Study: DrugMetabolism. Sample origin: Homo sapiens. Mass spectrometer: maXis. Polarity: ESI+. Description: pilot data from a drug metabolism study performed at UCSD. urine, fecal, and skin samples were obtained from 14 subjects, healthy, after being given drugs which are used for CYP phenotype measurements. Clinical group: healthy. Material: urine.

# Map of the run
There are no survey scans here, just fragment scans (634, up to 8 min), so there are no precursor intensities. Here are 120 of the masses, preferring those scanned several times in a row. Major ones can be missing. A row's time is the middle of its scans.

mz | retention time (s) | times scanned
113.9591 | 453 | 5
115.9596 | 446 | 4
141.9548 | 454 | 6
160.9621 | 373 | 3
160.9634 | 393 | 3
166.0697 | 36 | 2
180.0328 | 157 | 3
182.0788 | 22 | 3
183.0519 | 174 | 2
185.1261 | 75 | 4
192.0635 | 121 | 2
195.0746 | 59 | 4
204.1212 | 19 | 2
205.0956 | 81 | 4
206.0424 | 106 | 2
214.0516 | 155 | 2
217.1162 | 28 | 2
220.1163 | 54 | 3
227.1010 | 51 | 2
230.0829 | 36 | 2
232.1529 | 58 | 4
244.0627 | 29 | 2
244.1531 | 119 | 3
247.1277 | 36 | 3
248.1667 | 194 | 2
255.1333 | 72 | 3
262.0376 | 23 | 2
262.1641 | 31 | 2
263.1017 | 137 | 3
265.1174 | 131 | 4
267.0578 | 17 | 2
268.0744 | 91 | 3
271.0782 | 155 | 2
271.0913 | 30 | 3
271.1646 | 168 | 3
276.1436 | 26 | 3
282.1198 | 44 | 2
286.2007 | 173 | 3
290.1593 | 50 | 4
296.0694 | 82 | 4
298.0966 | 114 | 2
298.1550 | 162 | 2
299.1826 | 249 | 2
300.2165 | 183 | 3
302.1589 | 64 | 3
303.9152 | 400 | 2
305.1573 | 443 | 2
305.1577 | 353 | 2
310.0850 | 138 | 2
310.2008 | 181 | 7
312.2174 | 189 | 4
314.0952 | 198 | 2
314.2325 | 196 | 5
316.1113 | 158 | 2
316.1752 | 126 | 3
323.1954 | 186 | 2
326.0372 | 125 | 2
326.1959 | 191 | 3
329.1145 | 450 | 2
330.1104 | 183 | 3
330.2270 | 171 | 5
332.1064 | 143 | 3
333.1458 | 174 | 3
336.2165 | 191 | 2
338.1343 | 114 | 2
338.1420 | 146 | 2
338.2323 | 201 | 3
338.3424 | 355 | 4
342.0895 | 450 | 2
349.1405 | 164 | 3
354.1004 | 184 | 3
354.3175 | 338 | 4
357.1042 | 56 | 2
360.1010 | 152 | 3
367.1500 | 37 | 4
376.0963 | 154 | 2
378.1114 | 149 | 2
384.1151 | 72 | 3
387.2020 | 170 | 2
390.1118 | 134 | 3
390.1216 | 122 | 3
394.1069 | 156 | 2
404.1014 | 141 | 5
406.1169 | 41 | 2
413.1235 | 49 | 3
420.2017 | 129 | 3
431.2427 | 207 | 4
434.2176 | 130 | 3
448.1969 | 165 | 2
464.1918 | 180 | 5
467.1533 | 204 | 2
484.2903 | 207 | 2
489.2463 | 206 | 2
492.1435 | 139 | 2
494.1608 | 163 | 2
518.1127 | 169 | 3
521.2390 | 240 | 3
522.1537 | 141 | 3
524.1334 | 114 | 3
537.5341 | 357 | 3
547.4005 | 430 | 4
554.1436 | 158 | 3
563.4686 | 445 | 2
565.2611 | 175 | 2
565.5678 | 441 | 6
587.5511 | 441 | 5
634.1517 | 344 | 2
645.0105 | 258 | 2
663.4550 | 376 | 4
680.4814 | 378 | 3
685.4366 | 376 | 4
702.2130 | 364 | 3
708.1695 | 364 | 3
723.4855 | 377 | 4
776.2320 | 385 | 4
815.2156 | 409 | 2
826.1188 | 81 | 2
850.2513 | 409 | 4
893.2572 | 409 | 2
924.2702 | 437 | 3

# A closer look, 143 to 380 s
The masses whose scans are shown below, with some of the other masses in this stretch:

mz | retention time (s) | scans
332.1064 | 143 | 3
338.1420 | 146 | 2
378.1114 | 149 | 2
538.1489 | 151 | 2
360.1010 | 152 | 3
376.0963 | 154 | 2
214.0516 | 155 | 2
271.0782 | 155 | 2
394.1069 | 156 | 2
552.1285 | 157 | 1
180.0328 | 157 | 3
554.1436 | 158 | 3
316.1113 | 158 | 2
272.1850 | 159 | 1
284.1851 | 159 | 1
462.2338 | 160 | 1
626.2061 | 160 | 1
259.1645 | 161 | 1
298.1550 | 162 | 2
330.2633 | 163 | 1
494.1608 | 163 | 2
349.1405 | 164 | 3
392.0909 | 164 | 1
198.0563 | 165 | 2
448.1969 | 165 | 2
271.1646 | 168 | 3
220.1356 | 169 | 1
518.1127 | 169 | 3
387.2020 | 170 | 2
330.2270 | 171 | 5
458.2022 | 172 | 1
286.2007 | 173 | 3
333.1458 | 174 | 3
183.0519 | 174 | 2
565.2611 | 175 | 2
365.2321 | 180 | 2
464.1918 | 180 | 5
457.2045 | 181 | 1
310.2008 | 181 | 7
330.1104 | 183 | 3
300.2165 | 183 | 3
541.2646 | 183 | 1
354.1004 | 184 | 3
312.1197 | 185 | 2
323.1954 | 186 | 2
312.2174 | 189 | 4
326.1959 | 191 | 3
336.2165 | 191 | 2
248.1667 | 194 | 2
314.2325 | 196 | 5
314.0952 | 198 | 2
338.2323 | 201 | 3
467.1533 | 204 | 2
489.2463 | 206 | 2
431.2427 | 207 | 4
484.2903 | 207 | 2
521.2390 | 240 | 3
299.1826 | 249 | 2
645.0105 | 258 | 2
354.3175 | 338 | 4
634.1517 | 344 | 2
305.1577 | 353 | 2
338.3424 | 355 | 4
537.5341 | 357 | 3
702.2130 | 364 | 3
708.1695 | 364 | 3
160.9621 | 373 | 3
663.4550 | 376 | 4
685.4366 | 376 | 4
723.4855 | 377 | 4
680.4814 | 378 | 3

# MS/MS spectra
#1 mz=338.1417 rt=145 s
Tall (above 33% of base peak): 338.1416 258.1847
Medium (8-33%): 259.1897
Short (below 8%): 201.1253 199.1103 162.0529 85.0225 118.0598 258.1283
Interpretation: Ion C17H24NO4S+, likely [M+H]+ of C17H23NO4S; structure open. Estimated probability 0.95. Likely class: Morphinans.
Possible structures for C17H23NO4S [M+H]+ (probability): CN1CCC23CCCCC2C1Cc1ccc(OS(=O)(=O)O)cc13 (in silico): 0.16 | other: 0.84
Peaks: 162.0529 = C9H8NO2+ | 199.1103 = C14H15O+ | 201.1253 = C14H17O+ | 258.1847 = C17H24NO+ loss of SO3 | 338.1416 = C17H24NO4S+ (precursor)

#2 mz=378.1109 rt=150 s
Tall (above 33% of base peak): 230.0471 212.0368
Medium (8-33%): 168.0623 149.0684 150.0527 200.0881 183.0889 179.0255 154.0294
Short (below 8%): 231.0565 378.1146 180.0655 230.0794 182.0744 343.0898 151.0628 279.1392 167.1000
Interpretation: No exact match. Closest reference: 5-hydroxyomeprazole, COc1ccc2[nH]c(S(=O)Cc3ncc(CO)c(OC)c3C)nc2c1 ([M+H]+ 362.1169), shifted by +15.9949 (+O). Ion C17H20N3O5S+, neutral C17H19N3O5S. The formula is firmer than the structure.
Peaks: 150.0527 = C8H8NO2+ | 168.0623 = C3H10N3O5+ | 179.0255 = C8H7N2OS+ | 212.0368 = C9H10NO3S+ | 230.0471 = C9H12NO4S+ | 378.1146 = C17H20N3O5S+ (precursor)

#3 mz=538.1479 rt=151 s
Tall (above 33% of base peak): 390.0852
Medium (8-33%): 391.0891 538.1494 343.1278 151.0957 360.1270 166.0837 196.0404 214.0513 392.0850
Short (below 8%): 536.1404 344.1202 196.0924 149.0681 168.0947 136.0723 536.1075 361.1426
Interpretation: Level 3: C23H27N3O10S | [M+H]+ | COc1ccc2[nH]c(S(=O)Cc3ncc(COC4OC(C(=O)O)C(O)C(O)C4O)c(OC)c3C)nc2c1 or isomer.
Peaks: 151.0957 = C6H15O4+ | 214.0513 = C9H12NO3S+ | 392.0850 = C20H14N3O6+ | 538.1494 = C23H28N3O10S+ (precursor)

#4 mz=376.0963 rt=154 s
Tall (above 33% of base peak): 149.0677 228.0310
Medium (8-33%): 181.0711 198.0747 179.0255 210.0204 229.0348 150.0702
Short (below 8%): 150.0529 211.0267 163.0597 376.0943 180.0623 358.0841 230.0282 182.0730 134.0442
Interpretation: C17H17N3O5S, [M+H]+, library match (level 2). SMILES COc1ccc2[nH]c(S(=O)Cc3ncc(C(=O)O)c(OC)c3C)nc2c1.
Peaks: 134.0442 = C4H8NO4+ | 150.0529 = C8H8NO2+ | 163.0597 = C6H11O5+ | 179.0255 = C8H7N2OS+ | 180.0623 = C4H10N3O5+ | 198.0747 = C9H12NO4+ | 210.0204 = C9H8NO3S+ | 228.0310 = C9H10NO4S+ from *S(=O)Cc1ncc(C(=O)O)c(OC)c1C | 230.0282 = C12H8NO2S+ | 358.0841 = C17H16N3O4S+ loss of H2O | 376.0943 = C17H18N3O5S+ (precursor)

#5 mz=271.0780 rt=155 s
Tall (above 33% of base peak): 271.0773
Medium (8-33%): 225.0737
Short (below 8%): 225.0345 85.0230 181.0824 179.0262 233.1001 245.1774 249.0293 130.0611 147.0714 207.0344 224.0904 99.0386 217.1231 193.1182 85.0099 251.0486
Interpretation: Ion C10H16NaO7+, likely [M+Na]+ of C10H16O7; structure open. Estimated probability 0.91. Likely class: Carboxylic acids and derivatives. This scan alone may not settle the call.
Possible structures for C10H16O7 [M+Na]+ (probability): CCOC(=O)CC(O)(CC(=O)OCC)C(=O)O: 0.36 | 5-ethoxy-3-ethoxycarbonyl-3-hydroxy-5-oxopentanoic acid, CCOC(=O)CC(O)(CC(=O)O)C(=O)OCC: 0.16 | other: 0.48
Peaks: 181.0824 = C8H14NaO3+ loss of C2H2O4 | 225.0345 = C8H10NaO6+ loss of C2H6O | 225.0737 = C9H14NaO5+ loss of CH2O2 | 271.0773 = C10H16NaO7+ (precursor)

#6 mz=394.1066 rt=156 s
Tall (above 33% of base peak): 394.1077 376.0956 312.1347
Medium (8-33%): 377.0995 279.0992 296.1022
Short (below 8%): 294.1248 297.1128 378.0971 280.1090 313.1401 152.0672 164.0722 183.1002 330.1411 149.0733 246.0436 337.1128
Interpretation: Ion formula C17H20N3O6S+; adduct and structure open. Another ion of the same compound would help confirm this. Estimated probability 0.93.
Peaks: 149.0733 = C5H13N2OS+ | 164.0722 = C6H14NO2S+ | 183.1002 = C10H15O3+ | 246.0436 = C9H12NO5S+ | 312.1347 = C17H18N3O3+ loss of H2O3S | 330.1411 = C17H20N3O4+ loss of O2S | 376.0956 = C17H18N3O5S+ loss of H2O | 394.1077 = C17H20N3O6S+ (precursor)

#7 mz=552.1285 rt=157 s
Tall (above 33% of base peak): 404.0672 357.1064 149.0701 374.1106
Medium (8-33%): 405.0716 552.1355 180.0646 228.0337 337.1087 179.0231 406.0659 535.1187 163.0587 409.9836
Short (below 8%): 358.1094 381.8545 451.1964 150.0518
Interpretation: Ion C23H26N3O11S+, likely [M+H]+ of C23H25N3O11S; structure open. Estimated probability 0.76.
Peaks: 149.0701 = C8H9N2O+ | 163.0587 = C6H11O5+ | 180.0646 = C9H10NO3+ | 409.9836 = C15H8NO11S+

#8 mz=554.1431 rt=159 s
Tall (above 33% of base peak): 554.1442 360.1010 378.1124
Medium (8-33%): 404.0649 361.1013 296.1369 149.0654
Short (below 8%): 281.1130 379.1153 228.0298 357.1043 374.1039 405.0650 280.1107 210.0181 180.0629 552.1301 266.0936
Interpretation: Ion C23H28N3O11S+, likely [M+H]+ of C23H27N3O11S; structure open. Estimated probability 0.73. Likely class: Benzimidazoles.
Peaks: 296.1369 = C17H18N3O2+ | 554.1442 = C23H28N3O11S+ (precursor)

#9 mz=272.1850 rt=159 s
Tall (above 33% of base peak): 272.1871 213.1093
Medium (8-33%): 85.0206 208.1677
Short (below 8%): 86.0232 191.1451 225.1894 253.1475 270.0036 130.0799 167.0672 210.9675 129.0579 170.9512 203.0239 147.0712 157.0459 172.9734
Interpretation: Ion C14H26NO4+, likely [M+H]+ of C14H25NO4; structure open. Estimated probability 0.83. Likely class: Fatty Acyls. This scan alone may not settle the call.
Peaks: 86.0232 = C3H4NO2+ | 208.1677 = C13H22NO+ loss of CH2O2 + H2O | 213.1093 = C11H17O4+ loss of C3H9N | 272.1871 = C14H26NO4+ (precursor)

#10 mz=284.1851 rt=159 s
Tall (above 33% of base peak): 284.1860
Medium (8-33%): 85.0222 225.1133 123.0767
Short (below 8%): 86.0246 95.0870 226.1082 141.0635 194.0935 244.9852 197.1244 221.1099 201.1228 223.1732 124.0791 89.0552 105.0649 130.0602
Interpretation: Tentative composition C15H26NO4+. This scan alone may not settle the call.

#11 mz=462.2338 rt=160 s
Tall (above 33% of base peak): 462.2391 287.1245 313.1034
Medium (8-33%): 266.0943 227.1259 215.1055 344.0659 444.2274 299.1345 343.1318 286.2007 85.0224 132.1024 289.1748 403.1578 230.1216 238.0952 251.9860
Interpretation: Mass differences fit C3H9N to 403.1578, C6H8O6 to 286.2007. Formula: undetermined. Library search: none.

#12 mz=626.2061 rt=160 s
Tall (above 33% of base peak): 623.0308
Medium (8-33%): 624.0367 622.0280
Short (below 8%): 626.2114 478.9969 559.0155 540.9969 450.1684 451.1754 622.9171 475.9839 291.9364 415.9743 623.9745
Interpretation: Ion formula C28H36NO15+; adduct and structure open. This scan alone may not settle the call. Much of the strong signal is not assigned to this ion.

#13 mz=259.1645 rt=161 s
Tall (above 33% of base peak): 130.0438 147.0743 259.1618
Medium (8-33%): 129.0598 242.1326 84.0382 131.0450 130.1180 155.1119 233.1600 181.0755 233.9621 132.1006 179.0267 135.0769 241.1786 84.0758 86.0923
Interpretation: Tentative composition C12H23N2O4+. This scan alone may not settle the call. Much of the strong signal is not assigned to this ion.

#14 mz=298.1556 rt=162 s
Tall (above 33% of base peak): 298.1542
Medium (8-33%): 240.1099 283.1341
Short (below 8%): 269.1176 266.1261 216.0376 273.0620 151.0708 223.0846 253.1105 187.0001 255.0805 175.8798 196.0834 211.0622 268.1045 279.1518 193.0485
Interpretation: Tentative composition C17H20N3O2+.

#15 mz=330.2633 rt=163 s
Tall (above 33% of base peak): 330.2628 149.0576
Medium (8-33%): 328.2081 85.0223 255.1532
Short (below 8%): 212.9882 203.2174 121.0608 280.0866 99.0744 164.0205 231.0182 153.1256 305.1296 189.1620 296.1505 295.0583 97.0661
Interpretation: Tentative composition C18H36NO4+.

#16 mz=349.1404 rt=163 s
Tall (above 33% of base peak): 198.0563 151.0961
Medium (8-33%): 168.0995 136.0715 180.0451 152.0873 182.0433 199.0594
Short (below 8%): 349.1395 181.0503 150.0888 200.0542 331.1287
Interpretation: Tentative composition C20H22NaO4+. Another ion of the same compound would help confirm this. Much of the strong signal is not assigned to this ion.

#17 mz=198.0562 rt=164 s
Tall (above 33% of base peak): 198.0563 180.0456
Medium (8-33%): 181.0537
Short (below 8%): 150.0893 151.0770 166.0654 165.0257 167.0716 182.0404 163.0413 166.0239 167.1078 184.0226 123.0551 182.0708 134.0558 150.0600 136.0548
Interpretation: Tentative composition C9H12NO2S+. Estimated probability 0.50.
Peaks: 150.0893 = C9H12NO+ loss of OS | 180.0456 = C9H10NOS+ loss of H2O | 198.0563 = C9H12NO2S+ (precursor)

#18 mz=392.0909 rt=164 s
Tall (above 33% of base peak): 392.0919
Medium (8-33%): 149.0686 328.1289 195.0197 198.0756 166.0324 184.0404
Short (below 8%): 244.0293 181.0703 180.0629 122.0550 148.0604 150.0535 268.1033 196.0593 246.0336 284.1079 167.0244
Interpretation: Ion C17H18N3O6S+, likely [M+H]+ of C17H17N3O6S; structure open. Estimated probability 0.88. Likely class: Benzimidazoles.
Possible structures for C17H17N3O6S [M+H]+ (probability): COc1ccc2nc(S(=O)(=O)Cc3ncc(C(=O)O)c(OC)c3C)[nH]c2c1 (in silico): 0.17 | other: 0.83
Peaks: 148.0604 = C5H10NO4+ | 149.0686 = C8H9N2O+ | 150.0535 = C8H8NO2+ | 180.0629 = C9H10NO3+ | 196.0593 = C9H10NO4+ | 198.0756 = C9H12NO4+ | 328.1289 = C17H18N3O4+ loss of O2S | 392.0919 = C17H18N3O6S+ (precursor)

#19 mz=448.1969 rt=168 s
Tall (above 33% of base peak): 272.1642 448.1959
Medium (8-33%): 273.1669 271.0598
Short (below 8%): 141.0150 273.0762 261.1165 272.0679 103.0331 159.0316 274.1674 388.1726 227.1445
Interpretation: Ion C23H30NO8+, likely [M+H]+ of C23H29NO8; structure open. Estimated probability 0.80.
Peaks: 271.0598 = C15H11O5+ | 272.1642 = C17H22NO2+ | 273.0762 = C15H13O5+ | 448.1959 = C23H30NO8+ (precursor)

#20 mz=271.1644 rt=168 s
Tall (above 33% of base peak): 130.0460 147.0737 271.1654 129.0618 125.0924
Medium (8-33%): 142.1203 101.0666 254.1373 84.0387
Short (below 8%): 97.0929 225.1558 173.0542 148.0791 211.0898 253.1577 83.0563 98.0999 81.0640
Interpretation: Tentative composition C13H23N2O4+. This scan alone may not settle the call. Much of the strong signal is not assigned to this ion.

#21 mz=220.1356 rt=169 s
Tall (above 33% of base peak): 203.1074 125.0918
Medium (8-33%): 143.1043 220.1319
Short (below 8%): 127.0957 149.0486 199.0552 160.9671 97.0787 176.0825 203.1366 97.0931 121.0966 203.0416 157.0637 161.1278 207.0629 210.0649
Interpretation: Tentative composition C10H22NO2S+. Another ion of the same compound would help confirm this. Estimated probability 0.59.
Peaks: 203.1074 = C10H19O2S+ loss of NH3

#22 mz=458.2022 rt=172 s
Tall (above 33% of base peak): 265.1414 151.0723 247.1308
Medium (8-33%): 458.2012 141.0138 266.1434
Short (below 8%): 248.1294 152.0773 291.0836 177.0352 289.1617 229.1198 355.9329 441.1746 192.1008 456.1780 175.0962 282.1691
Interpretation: Ion C21H32NO10+, likely [M+NH4]+ of C21H28O10; structure open. Estimated probability 0.93. Likely class: Organooxygen compounds.
Possible structures for C21H28O10 [M+NH4]+ (probability): gamma-CEHC glucuronide, Cc1c(OC2OC(C(=O)O)C(O)C(O)C2O)cc2c(c1C)OC(C)(CCC(=O)O)CC2: 0.45 | other: 0.55
Peaks: 229.1198 = C15H17O2+ | 247.1308 = C15H19O3+ | 248.1294 = C14H18NO3+ | 265.1414 = C15H21O4+ | 289.1617 = C14H25O6+ | 458.2012 = C21H32NO10+ (precursor)

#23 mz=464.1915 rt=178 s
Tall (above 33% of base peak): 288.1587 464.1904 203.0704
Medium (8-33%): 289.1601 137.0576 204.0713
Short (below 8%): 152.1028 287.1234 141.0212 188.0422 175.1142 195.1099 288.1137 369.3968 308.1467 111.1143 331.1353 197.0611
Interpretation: Ion C23H30NO9+, likely [M+H]+ of C23H29NO9; structure open. Estimated probability 0.93. Likely class: Organooxygen compounds.
Possible structures for C23H29NO9 [M+H]+ (probability): COc1cc(C=CC=CC(=O)N2CCCCC2)ccc1OC1OC(C(=O)O)C(O)C(O)C1O (in silico): 0.20 | other: 0.80
Peaks: 137.0576 = C8H9O2+ | 203.0704 = C12H11O3+ | 288.1587 = C17H22NO3+ | 464.1904 = C23H30NO9+ (precursor)

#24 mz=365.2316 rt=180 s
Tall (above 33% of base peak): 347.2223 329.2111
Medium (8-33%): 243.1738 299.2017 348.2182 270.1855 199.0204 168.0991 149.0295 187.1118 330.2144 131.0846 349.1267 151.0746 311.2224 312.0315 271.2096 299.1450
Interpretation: Ion formula C21H33O5+; adduct and structure open. Estimated probability 0.99.
Possible structures for C21H32O5 [M+H]+ (probability): Tetrahydrocortisone, CC12CCC(O)CC1CCC1C2C(=O)CC2(C)C1CCC2(O)C(=O)CO: 0.18 | other: 0.82
Peaks: 131.0846 = C10H11+ | 151.0746 = C9H11O2+ | 187.1118 = C13H15O+ | 243.1738 = C17H23O+ | 299.2017 = C20H27O2+ | 311.2224 = C18H31O4+ loss of C3H2O | 329.2111 = C21H29O3+ loss of 2 H2O | 347.2223 = C21H31O4+ loss of H2O

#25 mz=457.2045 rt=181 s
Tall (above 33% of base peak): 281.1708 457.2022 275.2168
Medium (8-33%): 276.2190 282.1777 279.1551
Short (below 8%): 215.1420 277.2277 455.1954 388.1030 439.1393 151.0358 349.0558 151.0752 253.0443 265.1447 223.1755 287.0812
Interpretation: Ion formula C20H34NaO10+; adduct and structure open. Another ion of the same compound would help confirm this. Estimated probability 0.92.
Peaks: 151.0358 = C6H8NaO3+ | 151.0752 = C9H11O2+ | 215.1420 = C15H19O+ | 265.1447 = C15H21O4+ | 281.1708 = C14H26NaO4+

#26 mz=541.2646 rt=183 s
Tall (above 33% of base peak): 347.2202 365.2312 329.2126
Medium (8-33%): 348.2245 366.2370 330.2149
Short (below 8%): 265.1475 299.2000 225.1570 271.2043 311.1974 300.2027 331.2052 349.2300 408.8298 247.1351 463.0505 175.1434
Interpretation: Ion C27H41O11+, likely [M+H]+ of C27H40O11; structure open. Estimated probability 0.94. Likely class: Steroids and steroid derivatives.
Possible structures for C27H40O11 [M+H]+ (probability): CC12CCC(OC3OC(C(=O)O)C(O)C(O)C3O)CC1CCC1C2C(=O)CC2(C)C1CCC2(O)C(=O)CO: 0.39 | CC12CCC(O)CC1CCC1C2C(=O)CC2(C)C1CCC2(O)C(=O)COC1OC(C(=O)O)C(O)C(O)C1O: 0.25 | other: 0.36
Peaks: 271.2043 = C19H27O+ | 299.2000 = C20H27O2+ | 311.1974 = C21H27O2+ | 329.2126 = C21H29O3+ | 347.2202 = C21H31O4+ | 365.2312 = C21H33O5+

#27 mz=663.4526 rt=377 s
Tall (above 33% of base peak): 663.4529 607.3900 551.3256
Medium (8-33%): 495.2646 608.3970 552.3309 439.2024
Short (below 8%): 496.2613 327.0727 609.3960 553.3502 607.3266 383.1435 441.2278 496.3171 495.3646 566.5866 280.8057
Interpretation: [M+H]+ of C42H63O4P. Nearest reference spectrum Tris(2,4-di-tert-butylphenyl)phosphate, CC(C)(C)c1ccc(OP(=O)(Oc2ccc(C(C)(C)C)cc2C(C)(C)C)Oc2ccc(C(C)(C)C)cc2C(C)(C)C)c(C(C)(C)C)c1; the fit is partial, so an isomer is as likely. Compound class: Organic acids and derivatives > Organic phosphoric acids and derivatives.
Peaks: 439.2024 = C26H32O4P+ | 495.2646 = C30H40O4P+ | 551.3256 = C34H48O4P+ | 607.3900 = C38H56O4P+ loss of C4H8 | 663.4529 = C42H64O4P+ (precursor)

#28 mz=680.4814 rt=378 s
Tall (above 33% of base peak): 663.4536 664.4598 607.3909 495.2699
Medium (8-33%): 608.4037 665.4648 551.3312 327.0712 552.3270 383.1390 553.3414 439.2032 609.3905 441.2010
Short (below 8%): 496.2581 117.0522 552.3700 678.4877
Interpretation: Elutes with scan 27, and the two masses fit one molecule, C42H63O4P, as [M+H]+ there and [M+NH4]+ here. [M+NH4]+ of C42H63O4P, probably Tris(2,4-di-tert-butylphenyl)phosphate, CC(C)(C)c1ccc(OP(=O)(Oc2ccc(C(C)(C)C)cc2C(C)(C)C)Oc2ccc(C(C)(C)C)cc2C(C)(C)C)c(C(C)(C)C)c1. Estimated probability 0.73. Likely class: Organic phosphoric acids and derivatives. This scan alone may not settle the call.
Possible structures for C42H63O4P [M+NH4]+ (probability): Tris(2,4-di-tert-butylphenyl)phosphate, CC(C)(C)c1ccc(OP(=O)(Oc2ccc(C(C)(C)C)cc2C(C)(C)C)Oc2ccc(C(C)(C)C)cc2C(C)(C)C)c(C(C)(C)C)c1: 0.73 | other: 0.27
Peaks: 383.1390 = C22H24O4P+ | 439.2032 = C26H32O4P+ | 496.2581 = C29H39NO4P+ | 551.3312 = C34H48O4P+ | 552.3270 = C33H47NO4P+ | 553.3414 = C34H50O4P+ | 607.3909 = C38H56O4P+ loss of C4H11N | 663.4536 = C42H64O4P+ loss of NH3

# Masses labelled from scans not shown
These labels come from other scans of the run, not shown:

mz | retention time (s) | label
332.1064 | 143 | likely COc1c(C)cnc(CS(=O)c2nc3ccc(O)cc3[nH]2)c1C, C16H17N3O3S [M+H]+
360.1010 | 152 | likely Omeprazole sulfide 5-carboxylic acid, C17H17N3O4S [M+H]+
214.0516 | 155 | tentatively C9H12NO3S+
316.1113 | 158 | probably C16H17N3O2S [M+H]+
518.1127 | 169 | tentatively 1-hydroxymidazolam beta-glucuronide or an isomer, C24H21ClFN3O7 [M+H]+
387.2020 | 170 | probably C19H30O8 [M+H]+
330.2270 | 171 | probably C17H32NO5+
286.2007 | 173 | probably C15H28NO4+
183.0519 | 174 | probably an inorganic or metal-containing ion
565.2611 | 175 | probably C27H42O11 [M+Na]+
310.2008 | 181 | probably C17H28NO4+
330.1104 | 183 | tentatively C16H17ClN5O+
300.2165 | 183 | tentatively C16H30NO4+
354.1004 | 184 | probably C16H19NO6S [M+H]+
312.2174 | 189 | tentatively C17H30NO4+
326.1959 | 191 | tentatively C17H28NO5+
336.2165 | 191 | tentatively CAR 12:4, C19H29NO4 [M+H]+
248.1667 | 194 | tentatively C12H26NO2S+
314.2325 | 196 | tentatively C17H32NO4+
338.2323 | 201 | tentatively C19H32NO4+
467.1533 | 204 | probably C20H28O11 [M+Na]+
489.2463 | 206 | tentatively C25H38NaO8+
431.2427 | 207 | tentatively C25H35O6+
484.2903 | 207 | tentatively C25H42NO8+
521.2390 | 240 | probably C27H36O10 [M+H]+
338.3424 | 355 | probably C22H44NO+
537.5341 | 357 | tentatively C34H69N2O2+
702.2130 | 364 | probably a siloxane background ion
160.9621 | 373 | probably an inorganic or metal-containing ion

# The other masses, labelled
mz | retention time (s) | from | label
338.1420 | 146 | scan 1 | probably C17H23NO4S [M+H]+
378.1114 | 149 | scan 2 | probably C17H19N3O5S [M+H]+
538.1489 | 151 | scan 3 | tentatively COc1ccc2[nH]c(S(=O)Cc3ncc(COC4OC(C(=O)O)C(O)C(O)C4O)c(OC)c3C)nc2c1 or an isomer, C23H27N3O10S [M+H]+
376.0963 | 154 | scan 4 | putatively COc1ccc2[nH]c(S(=O)Cc3ncc(C(=O)O)c(OC)c3C)nc2c1, C17H17N3O5S [M+H]+
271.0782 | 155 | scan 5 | probably C10H16O7 [M+Na]+
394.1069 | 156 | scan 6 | probably C17H20N3O6S+
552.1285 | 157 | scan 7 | probably C23H25N3O11S [M+H]+
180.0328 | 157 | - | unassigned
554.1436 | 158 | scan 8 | probably C23H27N3O11S [M+H]+
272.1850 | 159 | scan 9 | probably C14H25NO4 [M+H]+
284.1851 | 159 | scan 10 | tentatively C15H26NO4+
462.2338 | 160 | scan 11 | unassigned
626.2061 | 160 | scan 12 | probably C28H36NO15+ (the spectrum may be mixed)
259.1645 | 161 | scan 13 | tentatively C12H23N2O4+ (the spectrum may be mixed)
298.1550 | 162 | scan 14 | tentatively C17H20N3O2+
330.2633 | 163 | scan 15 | tentatively C18H36NO4+
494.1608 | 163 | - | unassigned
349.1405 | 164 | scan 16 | tentatively C20H22NaO4+ (the spectrum may be mixed)
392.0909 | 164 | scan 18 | probably C17H17N3O6S [M+H]+
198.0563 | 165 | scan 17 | tentatively C9H12NO2S+
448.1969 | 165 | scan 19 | probably C23H29NO8 [M+H]+
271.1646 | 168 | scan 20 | tentatively C13H23N2O4+ (the spectrum may be mixed)
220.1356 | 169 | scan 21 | tentatively C10H22NO2S+
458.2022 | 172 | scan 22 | probably C21H28O10 [M+NH4]+
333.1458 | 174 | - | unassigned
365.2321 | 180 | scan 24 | C21H33O5+
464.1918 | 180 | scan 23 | probably C23H29NO9 [M+H]+
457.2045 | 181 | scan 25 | probably C20H34NaO10+
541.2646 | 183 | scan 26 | probably C27H40O11 [M+H]+
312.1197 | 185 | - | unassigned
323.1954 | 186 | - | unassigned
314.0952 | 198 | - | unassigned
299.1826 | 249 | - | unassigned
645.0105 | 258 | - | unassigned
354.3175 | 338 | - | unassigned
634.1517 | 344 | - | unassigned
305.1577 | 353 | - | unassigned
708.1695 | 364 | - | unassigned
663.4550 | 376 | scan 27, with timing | probably [M+H]+ of the molecule that gives 680.4814 (likely Tris(2,4-di-tert-butylphenyl)phosphate), usually a lab contaminant
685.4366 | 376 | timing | probably [M+Na]+ of the molecule that gives 680.4814 (likely Tris(2,4-di-tert-butylphenyl)phosphate), usually a lab contaminant
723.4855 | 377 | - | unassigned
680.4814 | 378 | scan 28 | likely Tris(2,4-di-tert-butylphenyl)phosphate, C42H63O4P [M+NH4]+, usually a lab contaminant

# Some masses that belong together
- At 378 s, 3 masses probably come from one molecule, likely Tris(2,4-di-tert-butylphenyl)phosphate (C42H63O4P), usually a lab contaminant: 680.4814 [M+NH4]+, 663.4550 [M+H]+ and 685.4366 [M+Na]+.